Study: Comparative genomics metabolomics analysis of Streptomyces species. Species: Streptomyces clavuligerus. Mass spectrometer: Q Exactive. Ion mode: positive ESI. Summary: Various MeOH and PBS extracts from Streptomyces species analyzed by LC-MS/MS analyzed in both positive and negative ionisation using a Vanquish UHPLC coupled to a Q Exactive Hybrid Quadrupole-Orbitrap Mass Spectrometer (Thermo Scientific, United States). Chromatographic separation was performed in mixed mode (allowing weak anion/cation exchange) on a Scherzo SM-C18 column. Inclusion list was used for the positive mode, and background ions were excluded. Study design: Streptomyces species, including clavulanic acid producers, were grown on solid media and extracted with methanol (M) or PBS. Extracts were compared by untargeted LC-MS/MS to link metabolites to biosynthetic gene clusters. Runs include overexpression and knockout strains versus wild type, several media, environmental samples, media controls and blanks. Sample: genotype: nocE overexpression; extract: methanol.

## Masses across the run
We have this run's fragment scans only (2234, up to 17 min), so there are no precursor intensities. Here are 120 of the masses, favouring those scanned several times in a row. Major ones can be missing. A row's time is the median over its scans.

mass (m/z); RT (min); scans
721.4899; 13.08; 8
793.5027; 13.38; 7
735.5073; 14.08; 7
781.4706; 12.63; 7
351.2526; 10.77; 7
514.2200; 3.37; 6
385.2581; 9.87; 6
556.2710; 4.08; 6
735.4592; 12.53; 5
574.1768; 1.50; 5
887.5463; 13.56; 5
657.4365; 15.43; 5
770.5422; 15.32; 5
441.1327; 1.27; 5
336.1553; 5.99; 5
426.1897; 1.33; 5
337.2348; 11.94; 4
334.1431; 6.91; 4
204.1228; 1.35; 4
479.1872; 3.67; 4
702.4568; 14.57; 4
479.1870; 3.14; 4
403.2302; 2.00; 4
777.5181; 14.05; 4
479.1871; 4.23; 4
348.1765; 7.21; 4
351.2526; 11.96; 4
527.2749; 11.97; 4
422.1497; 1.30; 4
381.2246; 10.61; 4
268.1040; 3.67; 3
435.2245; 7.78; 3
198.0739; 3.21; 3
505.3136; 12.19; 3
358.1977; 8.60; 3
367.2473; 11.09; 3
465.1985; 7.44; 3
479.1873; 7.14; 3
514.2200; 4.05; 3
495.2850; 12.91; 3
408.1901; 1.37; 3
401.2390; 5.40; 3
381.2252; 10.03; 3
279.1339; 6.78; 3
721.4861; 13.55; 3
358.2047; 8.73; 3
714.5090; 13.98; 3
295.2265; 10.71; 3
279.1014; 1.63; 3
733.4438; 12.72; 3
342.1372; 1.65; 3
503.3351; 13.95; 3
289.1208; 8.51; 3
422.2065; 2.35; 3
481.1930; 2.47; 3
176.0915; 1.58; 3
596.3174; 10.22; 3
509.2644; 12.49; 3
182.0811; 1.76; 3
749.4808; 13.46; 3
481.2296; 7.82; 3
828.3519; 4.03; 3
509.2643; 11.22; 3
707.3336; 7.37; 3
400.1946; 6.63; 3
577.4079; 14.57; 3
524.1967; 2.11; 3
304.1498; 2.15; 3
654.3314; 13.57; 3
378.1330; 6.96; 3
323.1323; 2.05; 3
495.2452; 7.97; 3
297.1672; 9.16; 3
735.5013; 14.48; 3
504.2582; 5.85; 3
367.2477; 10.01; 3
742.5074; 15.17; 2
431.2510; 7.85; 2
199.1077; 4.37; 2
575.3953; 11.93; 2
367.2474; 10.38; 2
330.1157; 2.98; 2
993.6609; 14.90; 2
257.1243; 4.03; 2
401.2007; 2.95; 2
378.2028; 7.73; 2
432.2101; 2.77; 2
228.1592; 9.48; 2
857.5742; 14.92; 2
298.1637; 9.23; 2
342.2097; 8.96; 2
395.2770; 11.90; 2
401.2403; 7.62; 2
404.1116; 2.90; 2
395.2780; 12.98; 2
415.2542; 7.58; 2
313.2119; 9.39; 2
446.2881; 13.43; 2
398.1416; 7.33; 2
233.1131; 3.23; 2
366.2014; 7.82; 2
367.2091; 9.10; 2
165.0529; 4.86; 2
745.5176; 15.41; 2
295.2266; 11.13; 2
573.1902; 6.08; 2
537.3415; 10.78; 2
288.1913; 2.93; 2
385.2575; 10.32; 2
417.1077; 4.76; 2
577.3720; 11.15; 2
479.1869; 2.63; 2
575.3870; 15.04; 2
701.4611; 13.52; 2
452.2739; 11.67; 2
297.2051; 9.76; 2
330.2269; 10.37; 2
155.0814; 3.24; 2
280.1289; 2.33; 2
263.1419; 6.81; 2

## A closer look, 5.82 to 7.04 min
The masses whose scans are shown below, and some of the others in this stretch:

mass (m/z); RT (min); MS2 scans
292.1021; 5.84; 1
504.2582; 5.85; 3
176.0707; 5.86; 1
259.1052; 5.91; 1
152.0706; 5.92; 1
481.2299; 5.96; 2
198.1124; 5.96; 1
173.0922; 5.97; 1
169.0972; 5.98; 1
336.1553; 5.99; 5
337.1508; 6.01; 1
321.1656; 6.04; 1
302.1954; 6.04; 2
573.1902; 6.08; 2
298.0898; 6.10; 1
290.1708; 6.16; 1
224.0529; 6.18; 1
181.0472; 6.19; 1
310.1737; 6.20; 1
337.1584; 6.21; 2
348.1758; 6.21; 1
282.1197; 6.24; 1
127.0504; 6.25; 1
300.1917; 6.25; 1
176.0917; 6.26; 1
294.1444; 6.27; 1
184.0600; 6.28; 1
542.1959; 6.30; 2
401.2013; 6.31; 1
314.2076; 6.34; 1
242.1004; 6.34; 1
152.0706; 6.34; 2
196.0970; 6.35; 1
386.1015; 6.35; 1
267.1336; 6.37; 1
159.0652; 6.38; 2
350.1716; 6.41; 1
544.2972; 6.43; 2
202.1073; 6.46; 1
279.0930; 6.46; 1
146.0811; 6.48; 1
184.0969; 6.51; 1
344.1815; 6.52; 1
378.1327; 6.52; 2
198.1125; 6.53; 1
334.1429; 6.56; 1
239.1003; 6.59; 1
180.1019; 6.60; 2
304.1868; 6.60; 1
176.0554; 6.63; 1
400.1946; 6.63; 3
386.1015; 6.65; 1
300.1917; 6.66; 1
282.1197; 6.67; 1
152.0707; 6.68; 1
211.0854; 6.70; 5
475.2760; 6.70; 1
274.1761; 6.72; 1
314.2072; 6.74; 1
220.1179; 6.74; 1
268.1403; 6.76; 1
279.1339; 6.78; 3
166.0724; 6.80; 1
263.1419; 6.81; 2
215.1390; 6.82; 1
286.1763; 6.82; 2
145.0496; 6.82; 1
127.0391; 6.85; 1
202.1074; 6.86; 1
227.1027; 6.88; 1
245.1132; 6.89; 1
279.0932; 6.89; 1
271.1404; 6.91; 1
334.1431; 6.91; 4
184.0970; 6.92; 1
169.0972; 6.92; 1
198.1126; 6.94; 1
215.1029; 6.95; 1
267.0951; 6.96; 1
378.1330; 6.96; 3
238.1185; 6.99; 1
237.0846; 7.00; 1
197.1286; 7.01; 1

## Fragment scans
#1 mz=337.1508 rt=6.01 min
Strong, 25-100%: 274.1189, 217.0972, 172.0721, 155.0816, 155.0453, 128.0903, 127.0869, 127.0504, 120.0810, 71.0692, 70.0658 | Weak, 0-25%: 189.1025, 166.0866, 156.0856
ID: [M+H]+ of C15H20N4O5; a weak lead is Gly-Asn-Phe, NCC(=O)NC(CC(N)=O)C(=O)NC(Cc1ccccc1)C(=O)O or something close to it. (p = 0.65).
Peak assignments: 70.0658 C4H8N+; 120.0810 C8H10N+; 127.0504 C5H7N2O2+; 127.0869 C6H11N2O+; 155.0453 C6H7N2O3+; 155.0816 C7H11N2O2+; 166.0866 C9H12NO2+; 172.0721 C6H10N3O3+; 189.1025 C11H13N2O+; 217.0972 C12H13N2O2+; 274.1189 C14H16N3O3+ (loss of CH5NO2)

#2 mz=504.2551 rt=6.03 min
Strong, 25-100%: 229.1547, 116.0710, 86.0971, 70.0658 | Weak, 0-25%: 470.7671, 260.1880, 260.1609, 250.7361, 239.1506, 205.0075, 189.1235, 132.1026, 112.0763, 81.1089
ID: Tentative composition C22H38N3O10+. (p = 0.66).
Peak assignments: 70.0658 C4H8N+; 86.0971 C5H12N+; 112.0763 C6H10NO+; 116.0710 C5H10NO2+; 132.1026 C6H14NO2+; 189.1235 C8H17N2O3+; 229.1547 C11H21N2O3+

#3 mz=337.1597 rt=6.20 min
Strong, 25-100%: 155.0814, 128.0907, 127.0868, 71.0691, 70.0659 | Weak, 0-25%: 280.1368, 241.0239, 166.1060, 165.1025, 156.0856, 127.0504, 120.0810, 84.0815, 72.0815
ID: Low-mass fragments fit 165.1025 C9H13N2O+, 127.0868 C6H11N2O+, 127.0504 C5H7N2O2+, 120.0810 C8H10N+, 84.0815 C5H10N+, 72.0815 C4H10N+, 70.0659 C4H8N+. Often a marker: 70.0659 (proline immonium); isomers are possible. No formula scored well. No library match.

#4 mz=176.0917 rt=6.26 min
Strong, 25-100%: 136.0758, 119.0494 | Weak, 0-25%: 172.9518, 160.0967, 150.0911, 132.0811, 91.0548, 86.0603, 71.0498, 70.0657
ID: Tentative composition C7H14NO4+. Some main peaks are unassigned, so the spectrum may be mixed.

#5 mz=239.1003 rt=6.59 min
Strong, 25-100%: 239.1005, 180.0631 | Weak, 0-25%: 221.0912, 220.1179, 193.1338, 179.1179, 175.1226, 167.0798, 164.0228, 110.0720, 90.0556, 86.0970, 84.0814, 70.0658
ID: [M+Na]+ of C9H16N2O4; a weak lead is CC(CC(N)=O)N1CC(O)CC1C(=O)O or something close to it. (p = 0.50).
Chance of each structure for C9H16N2O4 [M+Na]+: CC(CC(N)=O)N1CC(O)CC1C(=O)O, p=0.40; 2,5-Bis(acetylamino)pentanoic acid, CC(=O)NCCCC(NC(C)=O)C(=O)O, p=0.04; none of these, p=0.56
Peak assignments: 70.0658 C4H8N+; 84.0814 C5H10N+; 86.0970 C5H12N+; 90.0556 C3H8NO2+; 167.0798 C6H12N2NaO2+ (loss of C3H4O2); 180.0631 C7H11NNaO3+ (loss of C2H5NO); 239.1005 C9H16N2NaO4+ precursor

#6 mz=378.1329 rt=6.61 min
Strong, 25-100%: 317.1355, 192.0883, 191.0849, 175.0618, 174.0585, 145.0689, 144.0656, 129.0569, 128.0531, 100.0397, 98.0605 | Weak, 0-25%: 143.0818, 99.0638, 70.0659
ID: Tentative composition C14H24N3O7S+. (p = 0.51).
Peak assignments: 70.0659 C4H8N+; 98.0605 C5H8NO+; 100.0397 C4H6NO2+; 128.0531 C6H10NS+; 129.0569 C9H7N+•; 143.0818 C6H11N2O2+; 144.0656 C6H10NO3+; 145.0689 C7H13OS+; 174.0585 C7H12NO2S+; 191.0849 C7H15N2O2S+; 317.1355 C13H21N2O7+ (loss of CH3NS)

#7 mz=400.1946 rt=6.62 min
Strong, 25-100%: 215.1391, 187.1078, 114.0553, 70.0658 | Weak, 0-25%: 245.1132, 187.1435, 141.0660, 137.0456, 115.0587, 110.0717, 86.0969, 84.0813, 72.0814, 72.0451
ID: Low-mass fragments fit 141.0660 C6H9N2O2+, 114.0553 C5H8NO2+, 110.0717 C5H8N3+, 86.0969 C5H12N+, 84.0813 C5H10N+, 72.0814 C4H10N+, 70.0658 C4H8N+. Often a marker: 86.0969 (leucine or isoleucine immonium), 70.0658 (proline immonium); isomers are possible. No formula scored well. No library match.

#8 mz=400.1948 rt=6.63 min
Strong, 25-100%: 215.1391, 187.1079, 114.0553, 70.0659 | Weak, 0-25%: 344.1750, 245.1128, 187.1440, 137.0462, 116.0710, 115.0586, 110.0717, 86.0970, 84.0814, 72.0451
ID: Low-mass fragments fit 137.0462 C5H5N4O+, 114.0553 C5H8NO2+, 86.0970 C5H12N+, 84.0814 C5H10N+, 72.0451 C3H6NO+, 70.0659 C4H8N+. Often a marker: 86.0970 (leucine or isoleucine immonium), 70.0659 (proline immonium); isomers are possible. No formula scored well. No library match.

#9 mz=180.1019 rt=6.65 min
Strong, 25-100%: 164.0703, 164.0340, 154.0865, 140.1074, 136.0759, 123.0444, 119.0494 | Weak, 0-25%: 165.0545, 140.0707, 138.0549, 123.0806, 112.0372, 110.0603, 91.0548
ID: Ion formula C10H14NO2+; adduct and structure open. (p = 1.00).
Peak assignments: 91.0548 C7H7+ (loss of C3H7NO2); 110.0603 C6H8NO+ (loss of C4H6O); 119.0494 C8H7O+ (loss of C2H7NO); 123.0444 C7H7O2+ (loss of C3H7N); 123.0806 C8H11O+ (loss of C2H3NO); 136.0759 C8H10NO+ (loss of C2H4O); 138.0549 C7H8NO2+ (loss of C3H6); 140.0707 C7H10NO2+ (loss of C3H4); 154.0865 C8H12NO2+ (loss of C2H2); 164.0703 C9H10NO2+ (loss of CH4)

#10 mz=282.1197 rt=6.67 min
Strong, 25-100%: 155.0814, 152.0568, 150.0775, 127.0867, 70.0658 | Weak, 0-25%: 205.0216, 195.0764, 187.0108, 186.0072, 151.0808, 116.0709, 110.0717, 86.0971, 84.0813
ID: Ion C11H16N5O4+, likely [M+H]+ of C11H15N5O4; structure open. (p = 0.86).
Chance of each structure for C11H15N5O4 [M+H]+: 1-Methyladenosine, Cn1cnc2c(ncn2C2OC(CO)C(O)C2O)c1=N, p=0.27; 8-Methyladenosine, Cc1nc2c(N)ncnc2n1C1OC(CO)C(O)C1O, p=0.06; N6-Methyladenosine, CNc1ncnc2c1ncn2C1OC(CO)C(O)C1O, p=0.04; none of these, p=0.63
Peak assignments: 70.0658 C4H8N+; 84.0813 C5H10N+; 86.0971 C5H12N+; 110.0717 C5H8N3+; 116.0709 C5H10NO2+; 127.0867 C6H11N2O+; 150.0775 C6H8N5+; 152.0568 C5H6N5O+; 155.0814 C7H11N2O2+; 195.0764 C9H11N2O3+ (loss of C2H5N3O)

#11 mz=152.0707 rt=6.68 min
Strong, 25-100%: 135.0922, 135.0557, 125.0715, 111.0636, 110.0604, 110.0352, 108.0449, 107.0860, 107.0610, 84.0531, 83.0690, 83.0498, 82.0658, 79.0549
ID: Ion formula C8H10NO2+; adduct and structure open. (p = 0.98).
Peak assignments: 79.0549 C6H7+ (loss of C2H3NO2); 82.0658 C5H8N+ (loss of C3H2O2); 83.0498 C5H7O+ (loss of C3H3NO); 108.0449 C6H6NO+ (loss of C2H4O); 110.0604 C6H8NO+ (loss of C2H2O)

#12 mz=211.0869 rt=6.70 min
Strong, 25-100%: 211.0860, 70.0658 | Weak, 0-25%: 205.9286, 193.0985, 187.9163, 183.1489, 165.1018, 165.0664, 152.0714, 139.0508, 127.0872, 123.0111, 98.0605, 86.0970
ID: Tentative composition C13H11N2O+. The call may need more than this one scan.

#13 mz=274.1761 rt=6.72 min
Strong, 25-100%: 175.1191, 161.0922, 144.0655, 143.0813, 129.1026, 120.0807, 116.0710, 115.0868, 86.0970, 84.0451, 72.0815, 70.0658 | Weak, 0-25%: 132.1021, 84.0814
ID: Ion C12H24N3O4+, likely [M+H]+ of C12H23N3O4; structure open. (p = 0.98).
Peak assignments: 70.0658 C4H8N+; 72.0815 C4H10N+; 84.0451 C4H6NO+; 84.0814 C5H10N+; 86.0970 C5H12N+; 115.0868 C5H11N2O+; 116.0710 C5H10NO2+; 120.0807 C8H10N+; 129.1026 C6H13N2O+; 132.1021 C6H14NO2+; 143.0813 C6H11N2O2+; 144.0655 C6H10NO3+; 161.0922 C6H13N2O3+

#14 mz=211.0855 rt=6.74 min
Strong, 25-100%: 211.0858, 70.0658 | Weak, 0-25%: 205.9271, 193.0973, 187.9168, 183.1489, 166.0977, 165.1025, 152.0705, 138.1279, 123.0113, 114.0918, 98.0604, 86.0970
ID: Tentative composition C13H11N2O+. The call may need more than this one scan.

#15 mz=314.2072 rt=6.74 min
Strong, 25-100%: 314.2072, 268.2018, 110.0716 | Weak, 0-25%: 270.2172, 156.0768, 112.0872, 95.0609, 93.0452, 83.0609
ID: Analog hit: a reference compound | CCCCCC(CC)NC(Cc1cnc[nH]1)C(=O)O | [M+H]+ | delta +46.0055 | +CH2O2. Likely C15H27N3O4, observed as [M+H]+.
Peak assignments: 83.0609 C4H7N2+; 93.0452 C5H5N2+; 95.0609 C5H7N2+; 110.0716 C5H8N3+; 112.0872 C5H10N3+; 156.0768 C6H10N3O2+; 268.2018 C14H26N3O2+ (loss of CH2O2); 270.2172 C14H28N3O2+ (loss of CO2); 314.2072 C15H28N3O4+ precursor

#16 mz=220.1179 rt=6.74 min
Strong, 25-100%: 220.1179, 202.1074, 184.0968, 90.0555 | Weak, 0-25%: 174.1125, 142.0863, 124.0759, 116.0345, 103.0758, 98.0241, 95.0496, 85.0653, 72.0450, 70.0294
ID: pantothenic acid, C9H17NO5, [M+H]+, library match (level 2). SMILES CC(C)(CO)C(O)C(=O)NCCC(=O)O.
Peak assignments: 70.0294 C3H4NO+; 72.0450 C3H6NO+; 85.0653 C5H9O+; 90.0555 C3H8NO2+; 95.0496 C6H7O+; 98.0241 C4H4NO2+; 103.0758 C5H11O2+; 116.0345 C4H6NO3+; 124.0759 C7H10NO+; 142.0863 C7H12NO2+ (loss of C2H6O3); 174.1125 C8H16NO3+ (loss of CH2O2); 184.0968 C9H14NO3+ (loss of 2 H2O); 202.1074 C9H16NO4+ (loss of H2O); 220.1179 C9H18NO5+ precursor

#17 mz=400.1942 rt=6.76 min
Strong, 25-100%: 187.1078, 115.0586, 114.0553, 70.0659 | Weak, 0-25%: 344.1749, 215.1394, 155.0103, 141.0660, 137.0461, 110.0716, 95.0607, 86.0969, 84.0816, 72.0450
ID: Low-mass fragments fit 141.0660 C6H9N2O2+, 137.0461 C5H5N4O+, 114.0553 C5H8NO2+, 110.0716 C5H8N3+, 95.0607 C5H7N2+, 86.0969 C5H12N+, 72.0450 C3H6NO+, 70.0659 C4H8N+. Often a marker: 86.0969 (leucine or isoleucine immonium), 70.0659 (proline immonium); isomers are possible. No formula scored well. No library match.

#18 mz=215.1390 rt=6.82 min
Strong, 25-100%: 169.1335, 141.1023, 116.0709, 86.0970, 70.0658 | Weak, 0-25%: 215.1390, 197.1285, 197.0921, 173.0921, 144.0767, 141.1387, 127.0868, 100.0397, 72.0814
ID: Ion formula C10H19N2O3+; adduct and structure open. (p = 1.00).
Peak assignments: 70.0658 C4H8N+; 72.0814 C4H10N+; 86.0970 C5H12N+; 100.0397 C4H6NO2+; 116.0709 C5H10NO2+ (loss of C5H9NO); 127.0868 C6H11N2O+ (loss of C4H8O2); 141.1023 C7H13N2O+ (loss of C3H6O2); 141.1387 C8H17N2+ (loss of C2H2O3); 169.1335 C9H17N2O+ (loss of CH2O2); 173.0921 C7H13N2O3+ (loss of C3H6); 197.1285 C10H17N2O2+ (loss of H2O); 215.1390 C10H19N2O3+ precursor

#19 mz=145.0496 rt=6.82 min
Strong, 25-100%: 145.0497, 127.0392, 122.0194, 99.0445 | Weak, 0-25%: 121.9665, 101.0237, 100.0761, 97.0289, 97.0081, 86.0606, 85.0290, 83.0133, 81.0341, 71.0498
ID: Ion formula C6H9O4+; adduct and structure open. (p = 1.00).
Peak assignments: 71.0498 C4H7O+ (loss of C2H2O3); 81.0341 C5H5O+ (loss of CH2O2 + H2O); 83.0133 C4H3O2+ (loss of C2H6O2); 85.0290 C4H5O2+ (loss of C2H4O2); 97.0289 C5H5O2+ (loss of CH4O2); 99.0445 C5H7O2+ (loss of CH2O2); 101.0237 C4H5O3+ (loss of C2H4O); 127.0392 C6H7O3+ (loss of H2O); 145.0497 C6H9O4+ precursor

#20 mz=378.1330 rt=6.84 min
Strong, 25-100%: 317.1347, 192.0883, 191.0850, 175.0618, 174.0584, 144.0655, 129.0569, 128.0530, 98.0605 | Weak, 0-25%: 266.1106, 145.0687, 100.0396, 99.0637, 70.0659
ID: Tentative composition C14H24N3O7S+. (p = 0.51).
Peak assignments: 70.0659 C4H8N+; 98.0605 C5H8NO+; 100.0396 C4H6NO2+; 128.0530 C6H10NS+; 129.0569 C9H7N+•; 144.0655 C6H10NO3+; 145.0687 C7H13OS+; 174.0584 C7H12NO2S+; 191.0850 C7H15N2O2S+; 317.1347 C13H21N2O7+ (loss of CH3NS)

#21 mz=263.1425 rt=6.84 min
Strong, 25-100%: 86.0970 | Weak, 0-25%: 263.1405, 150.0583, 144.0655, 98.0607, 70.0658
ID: Ion C11H23N2O3S+, likely [M+H]+ of C11H22N2O3S; structure open. (p = 0.93).
Chance of each structure for C11H22N2O3S [M+H]+: Leu-met, CSCCC(NC(=O)C(N)CC(C)C)C(=O)O, p=0.17; H-Ile-Met-OH, CCC(C)C(N)C(=O)NC(CCSC)C(=O)O, p=0.07; none of these, p=0.76
Peak assignments: 70.0658 C4H8N+; 86.0970 C5H12N+; 98.0607 C5H8NO+; 150.0583 C5H12NO2S+; 263.1405 C11H23N2O3S+ precursor

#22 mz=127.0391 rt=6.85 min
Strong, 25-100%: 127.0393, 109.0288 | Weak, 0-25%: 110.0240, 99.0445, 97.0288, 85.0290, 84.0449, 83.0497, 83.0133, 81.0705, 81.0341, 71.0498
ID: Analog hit: 3,4-dihydroxyphenylglycol | OCC(O)c1ccc(O)c(O)c1 | [M+H-H2O]+ | delta -26.0157 | -C2H2. That gives C6H7O3+. Treat the relationship as a lead only.
Peak assignments: 71.0498 C4H7O+ (loss of C2O2); 81.0341 C5H5O+ (loss of CH2O2); 83.0133 C4H3O2+ (loss of C2H4O); 83.0497 C5H7O+ (loss of CO2); 85.0290 C4H5O2+ (loss of C2H2O); 97.0288 C5H5O2+ (loss of CH2O); 99.0445 C5H7O2+ (loss of CO); 109.0288 C6H5O2+ (loss of H2O); 127.0393 C6H7O3+ precursor

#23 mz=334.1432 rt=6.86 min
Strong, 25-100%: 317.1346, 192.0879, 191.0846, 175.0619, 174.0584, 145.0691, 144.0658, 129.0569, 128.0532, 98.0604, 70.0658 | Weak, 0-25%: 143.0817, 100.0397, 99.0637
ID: Ion C12H21N4O7+, likely [M+H]+ of C12H20N4O7; structure open. What was isolated is the M+1 isotope of that ion. (p = 0.88)

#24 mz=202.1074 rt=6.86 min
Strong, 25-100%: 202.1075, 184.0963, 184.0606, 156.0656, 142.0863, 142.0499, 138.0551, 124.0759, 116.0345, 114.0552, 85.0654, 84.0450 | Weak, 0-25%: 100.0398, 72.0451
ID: Ion formula C9H16NO4+; adduct and structure open. (p = 1.00).
Chance of each structure for C9H17NO5 [M+H-H2O]+: pantothenic acid, CC(C)(CO)C(O)C(=O)NCCC(=O)O, p=0.22; none of these, p=0.78
Peak assignments: 72.0451 C3H6NO+; 84.0450 C4H6NO+; 85.0654 C5H9O+; 100.0398 C4H6NO2+; 114.0552 C5H8NO2+ (loss of C4H8O2); 116.0345 C4H6NO3+ (loss of C5H10O); 124.0759 C7H10NO+ (loss of C2H6O3); 138.0551 C7H8NO2+; 142.0499 C6H8NO3+ (loss of C3H8O); 142.0863 C7H12NO2+ (loss of C2H4O2); 156.0656 C7H10NO3+ (loss of C2H6O); 184.0963 C9H14NO3+ (loss of H2O); 202.1075 C9H16NO4+ precursor

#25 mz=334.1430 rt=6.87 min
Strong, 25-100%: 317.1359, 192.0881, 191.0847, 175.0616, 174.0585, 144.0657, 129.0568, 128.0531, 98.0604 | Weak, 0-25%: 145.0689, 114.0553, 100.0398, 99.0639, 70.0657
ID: Ion formula C12H21N4O7+; adduct and structure open. What was isolated is the M+1 isotope of that ion.

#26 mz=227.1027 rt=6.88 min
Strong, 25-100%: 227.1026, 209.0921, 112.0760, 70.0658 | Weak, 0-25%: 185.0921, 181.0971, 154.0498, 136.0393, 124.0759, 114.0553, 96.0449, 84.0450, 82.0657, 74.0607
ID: Ion formula C10H15N2O4+; adduct and structure open. (p = 0.99). Likely class: Carboxylic acids and derivatives.
Peak assignments: 70.0658 C4H8N+; 74.0607 C3H8NO+; 82.0657 C5H8N+; 84.0450 C4H6NO+; 96.0449 C5H6NO+; 112.0760 C6H10NO+; 114.0553 C5H8NO2+; 124.0759 C7H10NO+; 136.0393 C7H6NO2+ (loss of C3H9NO2); 154.0498 C7H8NO3+ (loss of C3H7NO); 181.0971 C9H13N2O2+ (loss of CH2O2); 185.0921 C8H13N2O3+ (loss of C2H2O); 209.0921 C10H13N2O3+ (loss of H2O); 227.1026 C10H15N2O4+ precursor

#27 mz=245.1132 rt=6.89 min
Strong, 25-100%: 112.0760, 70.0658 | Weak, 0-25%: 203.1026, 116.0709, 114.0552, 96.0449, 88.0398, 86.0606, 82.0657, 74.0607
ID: Ion C10H17N2O5+, likely [M+H]+ of C10H16N2O5; structure open. (p = 0.98).
Chance of each structure for C10H16N2O5 [M+H]+: CC(=O)N1CCCC1C(=O)NC(CO)C(=O)O (in silico), p=0.09; Prolylglutamic acid, O=C(O)CCC(NC(=O)C1CCCN1)C(=O)O, p=0.03; none of these, p=0.88
Peak assignments: 70.0658 C4H8N+; 82.0657 C5H8N+; 86.0606 C4H8NO+; 88.0398 C3H6NO2+; 112.0760 C6H10NO+; 114.0552 C5H8NO2+; 116.0709 C5H10NO2+; 203.1026 C8H15N2O4+ (loss of C2H2O)

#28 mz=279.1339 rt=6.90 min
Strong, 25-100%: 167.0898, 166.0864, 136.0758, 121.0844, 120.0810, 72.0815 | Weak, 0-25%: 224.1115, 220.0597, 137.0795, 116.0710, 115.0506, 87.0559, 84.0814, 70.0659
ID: Likely tyrosyl-proline, NC(Cc1ccc(O)cc1)C(=O)N1CCCC1C(=O)O or a close isomer (C14H18N2O4, [M+H]+). (p = 0.74). Likely class: Carboxylic acids and derivatives. A better scan would help confirm this.
Chance of each structure for C14H18N2O4 [M+H]+: tyrosyl-proline, NC(Cc1ccc(O)cc1)C(=O)N1CCCC1C(=O)O, p=0.27; none of these, p=0.73
Peak assignments: 70.0659 C4H8N+; 72.0815 C4H10N+; 84.0814 C5H10N+; 87.0559 C3H7N2O+; 115.0506 C4H7N2O2+; 116.0710 C5H10NO2+; 120.0810 C8H10N+; 136.0758 C8H10NO+; 166.0864 C9H12NO2+

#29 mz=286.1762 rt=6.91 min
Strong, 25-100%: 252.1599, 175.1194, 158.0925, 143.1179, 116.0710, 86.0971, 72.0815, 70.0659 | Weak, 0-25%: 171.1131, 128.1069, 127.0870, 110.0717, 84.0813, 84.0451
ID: Ion C13H24N3O4+, likely [M+H]+ of C13H23N3O4; structure open. (p = 0.94).
Peak assignments: 70.0659 C4H8N+; 72.0815 C4H10N+; 84.0451 C4H6NO+; 84.0813 C5H10N+; 86.0971 C5H12N+; 110.0717 C5H8N3+; 116.0710 C5H10NO2+; 127.0870 C6H11N2O+; 128.1069 C7H14NO+; 143.1179 C7H15N2O+; 158.0925 C6H12N3O2+; 171.1131 C8H15N2O2+

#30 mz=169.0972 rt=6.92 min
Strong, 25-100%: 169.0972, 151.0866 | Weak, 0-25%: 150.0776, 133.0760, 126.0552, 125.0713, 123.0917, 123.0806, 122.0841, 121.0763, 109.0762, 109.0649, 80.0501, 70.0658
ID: Ion formula C8H13N2O2+; adduct and structure open. (p = 1.00).
Chance of each structure for C8H12N2O2 [M+H]+: Cyclo(-Ala-Pro), CC1N=C(O)C2CCCN2C1=O, p=0.54; N-ethenyl-N-[2-[ethenyl(formyl)amino]ethyl]formamide, C=CN(C=O)CCN(C=C)C=O, p=0.03; 3-[2-[[(Z)-3-oxoprop-1-enyl]amino]ethylamino]prop-2-enal, O=CC=CNCCNC=CC=O, p=0.03; none of these, p=0.40
Peak assignments: 70.0658 C4H8N+ (loss of C4H5NO2); 80.0501 C5H6N+ (loss of C3H7NO2); 109.0649 C7H9O+ (loss of CH4N2O); 109.0762 C6H9N2+ (loss of C2H4O2); 121.0763 C7H9N2+ (loss of CH4O2); 122.0841 C7H10N2+•; 123.0917 C7H11N2+ (loss of CH2O2); 125.0713 C6H9N2O+ (loss of C2H4O); 126.0552 C6H8NO2+ (loss of C2H5N); 133.0760 C8H9N2+ (loss of 2 H2O); 151.0866 C8H11N2O+ (loss of H2O); 169.0972 C8H13N2O2+ precursor

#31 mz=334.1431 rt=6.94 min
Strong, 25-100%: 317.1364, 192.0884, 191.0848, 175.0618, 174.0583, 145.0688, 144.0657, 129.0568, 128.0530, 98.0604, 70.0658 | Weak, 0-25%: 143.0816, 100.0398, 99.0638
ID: Ion formula C12H21N4O7+; adduct and structure open. What was isolated is the M+1 isotope of that ion.

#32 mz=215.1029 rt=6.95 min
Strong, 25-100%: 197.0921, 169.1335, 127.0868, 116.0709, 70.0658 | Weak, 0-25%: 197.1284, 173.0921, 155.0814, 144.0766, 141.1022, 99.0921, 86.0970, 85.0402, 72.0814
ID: Ion C9H15N2O4+, likely [M+H]+ of C9H14N2O4; structure open. (p = 0.97).
Chance of each structure for C9H14N2O4 [M+H]+: 1-(2-acetamidoacetyl)pyrrolidine-2-carboxylic acid, CC(=O)NCC(=O)N1CCCC1C(=O)O, p=0.11; none of these, p=0.89
Peak assignments: 70.0658 C4H8N+; 72.0814 C4H10N+; 85.0402 C3H5N2O+; 86.0970 C5H12N+; 99.0921 C5H11N2+; 116.0709 C5H10NO2+ (loss of C4H5NO2); 127.0868 C6H11N2O+ (loss of C3H4O3); 141.1022 C7H13N2O+ (loss of C2H2O3); 155.0814 C7H11N2O2+ (loss of C2H4O2); 173.0921 C7H13N2O3+ (loss of C2H2O); 197.0921 C9H13N2O3+ (loss of H2O)

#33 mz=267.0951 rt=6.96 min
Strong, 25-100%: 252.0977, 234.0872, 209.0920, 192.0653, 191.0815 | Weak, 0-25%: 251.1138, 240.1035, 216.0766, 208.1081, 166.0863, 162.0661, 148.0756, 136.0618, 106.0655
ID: Ion C10H16N2NaO5+, likely [M+Na]+ of C10H16N2O5; structure open. This ion alone may not settle the call. (p = 0.87).
Peak assignments: 106.0655 C7H8N+; 148.0756 C9H10NO+; 166.0863 C9H12NO2+; 191.0815 C10H11N2O2+; 192.0653 C10H10NO3+; 209.0920 C10H13N2O3+

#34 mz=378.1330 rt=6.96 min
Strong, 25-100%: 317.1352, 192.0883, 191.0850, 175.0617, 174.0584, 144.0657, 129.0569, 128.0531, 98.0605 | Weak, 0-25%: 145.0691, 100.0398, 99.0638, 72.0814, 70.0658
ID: Tentative composition C14H24N3O7S+. (p = 0.51).
Peak assignments: 70.0658 C4H8N+; 72.0814 C4H10N+; 98.0605 C5H8NO+; 100.0398 C4H6NO2+; 128.0531 C6H10NS+; 129.0569 C9H7N+•; 144.0657 C6H10NO3+; 145.0691 C7H13OS+; 174.0584 C7H12NO2S+; 191.0850 C7H15N2O2S+; 317.1352 C13H21N2O7+ (loss of CH3NS)

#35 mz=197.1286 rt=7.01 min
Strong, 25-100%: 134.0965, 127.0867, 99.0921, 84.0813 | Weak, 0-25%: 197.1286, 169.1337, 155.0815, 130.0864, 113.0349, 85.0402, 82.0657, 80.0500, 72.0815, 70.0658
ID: Ion C10H17N2O2+, likely [M+H]+ of C10H16N2O2; structure open. (p = 0.71).
Peak assignments: 70.0658 C4H8N+; 72.0815 C4H10N+; 82.0657 C5H8N+; 84.0813 C5H10N+; 85.0402 C3H5N2O+; 99.0921 C5H11N2+ (loss of C5H6O2); 113.0349 C4H5N2O2+ (loss of C6H12); 127.0867 C6H11N2O+ (loss of C4H6O); 130.0864 C6H12NO2+ (loss of C4H5N); 134.0965 C9H12N+ (loss of CH5NO2); 155.0815 C7H11N2O2+ (loss of C3H6); 197.1286 C10H17N2O2+ precursor

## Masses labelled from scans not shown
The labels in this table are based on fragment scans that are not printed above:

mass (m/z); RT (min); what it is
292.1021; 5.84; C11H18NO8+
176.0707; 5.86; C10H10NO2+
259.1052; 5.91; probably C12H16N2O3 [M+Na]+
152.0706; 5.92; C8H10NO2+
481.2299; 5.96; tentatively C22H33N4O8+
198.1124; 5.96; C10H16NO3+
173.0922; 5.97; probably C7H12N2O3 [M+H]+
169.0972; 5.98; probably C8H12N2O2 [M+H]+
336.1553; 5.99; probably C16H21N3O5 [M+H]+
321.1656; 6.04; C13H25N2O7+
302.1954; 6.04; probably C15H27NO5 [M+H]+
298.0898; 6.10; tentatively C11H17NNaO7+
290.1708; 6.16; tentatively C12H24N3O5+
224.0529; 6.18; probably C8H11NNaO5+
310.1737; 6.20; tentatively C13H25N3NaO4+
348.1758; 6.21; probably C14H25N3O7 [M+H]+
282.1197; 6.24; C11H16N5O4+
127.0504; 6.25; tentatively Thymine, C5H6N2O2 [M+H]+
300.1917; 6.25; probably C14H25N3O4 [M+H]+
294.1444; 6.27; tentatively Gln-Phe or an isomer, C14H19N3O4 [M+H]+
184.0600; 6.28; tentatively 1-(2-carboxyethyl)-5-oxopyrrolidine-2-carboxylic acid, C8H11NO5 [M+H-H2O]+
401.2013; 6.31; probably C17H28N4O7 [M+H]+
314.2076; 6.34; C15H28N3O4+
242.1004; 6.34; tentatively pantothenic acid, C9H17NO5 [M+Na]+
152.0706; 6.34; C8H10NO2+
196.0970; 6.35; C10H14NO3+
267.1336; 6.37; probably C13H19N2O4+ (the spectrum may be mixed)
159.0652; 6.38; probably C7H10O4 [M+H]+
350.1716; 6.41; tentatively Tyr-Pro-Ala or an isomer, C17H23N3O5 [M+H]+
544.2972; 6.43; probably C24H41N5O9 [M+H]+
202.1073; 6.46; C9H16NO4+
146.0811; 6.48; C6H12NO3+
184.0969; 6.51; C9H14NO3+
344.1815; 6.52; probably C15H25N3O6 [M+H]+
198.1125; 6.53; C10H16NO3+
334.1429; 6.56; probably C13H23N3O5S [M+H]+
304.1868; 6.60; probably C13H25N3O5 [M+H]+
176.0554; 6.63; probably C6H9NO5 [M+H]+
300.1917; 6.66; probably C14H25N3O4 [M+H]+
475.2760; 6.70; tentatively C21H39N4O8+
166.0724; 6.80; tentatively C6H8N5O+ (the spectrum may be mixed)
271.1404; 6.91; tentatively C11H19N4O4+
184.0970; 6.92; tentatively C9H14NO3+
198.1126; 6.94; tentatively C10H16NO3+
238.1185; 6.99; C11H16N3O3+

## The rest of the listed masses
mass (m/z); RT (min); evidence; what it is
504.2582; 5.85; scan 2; tentatively C22H38N3O10+
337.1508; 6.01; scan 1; tentatively Gly-Asn-Phe or an isomer, C15H20N4O5 [M+H]+
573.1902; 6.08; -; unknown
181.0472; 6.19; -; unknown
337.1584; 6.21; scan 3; unknown
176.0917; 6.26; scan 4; tentatively C7H14NO4+ (the spectrum may be mixed)
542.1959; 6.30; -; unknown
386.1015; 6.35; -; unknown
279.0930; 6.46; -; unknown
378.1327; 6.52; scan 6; tentatively C14H24N3O7S+
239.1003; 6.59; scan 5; tentatively CC(CC(N)=O)N1CC(O)CC1C(=O)O or an isomer, C9H16N2O4 [M+Na]+
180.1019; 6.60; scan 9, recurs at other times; C10H14NO2+ (perhaps background, or a peak's tail)
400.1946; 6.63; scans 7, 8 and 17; unknown
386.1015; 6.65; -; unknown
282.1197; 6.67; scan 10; probably C11H15N5O4 [M+H]+
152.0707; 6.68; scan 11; C8H10NO2+
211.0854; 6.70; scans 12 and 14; tentatively C13H11N2O+
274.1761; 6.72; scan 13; probably C12H23N3O4 [M+H]+
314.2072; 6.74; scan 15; probably C15H27N3O4 [M+H]+
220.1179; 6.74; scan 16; putatively pantothenic acid, C9H17NO5 [M+H]+
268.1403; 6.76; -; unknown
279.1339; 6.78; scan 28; likely tyrosyl-proline or an isomer, C14H18N2O4 [M+H]+
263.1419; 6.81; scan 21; probably C11H22N2O3S [M+H]+
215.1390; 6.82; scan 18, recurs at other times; C10H19N2O3+ (perhaps background, or a peak's tail)
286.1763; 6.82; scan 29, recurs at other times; probably C13H23N3O4 [M+H]+ (perhaps background, or a peak's tail)
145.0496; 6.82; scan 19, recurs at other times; C6H9O4+ (perhaps background, or a peak's tail)
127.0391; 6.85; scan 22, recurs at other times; C6H7O3+ (perhaps background, or a peak's tail)
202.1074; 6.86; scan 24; C9H16NO4+
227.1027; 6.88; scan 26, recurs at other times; C10H15N2O4+ (perhaps background, or a peak's tail)
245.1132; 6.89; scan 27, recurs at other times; probably C10H16N2O5 [M+H]+ (perhaps background, or a peak's tail)
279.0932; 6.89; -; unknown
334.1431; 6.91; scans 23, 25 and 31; perhaps an isotope peak of C12H21N4O7+
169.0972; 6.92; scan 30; C8H13N2O2+
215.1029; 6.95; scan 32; probably C9H14N2O4 [M+H]+
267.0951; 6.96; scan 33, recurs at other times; probably C10H16N2O5 [M+Na]+ (perhaps background, or a peak's tail)
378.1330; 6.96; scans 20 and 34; tentatively C14H24N3O7S+
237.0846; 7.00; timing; probably [M+Na]+ of the molecule that gives 215.1029 (C9H14N2O4)
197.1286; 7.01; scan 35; probably C10H16N2O2 [M+H]+

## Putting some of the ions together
- At 6.95 min, 2 masses probably come from one molecule, C9H14N2O4: 215.1029 [M+H]+ and 237.0846 [M+Na]+.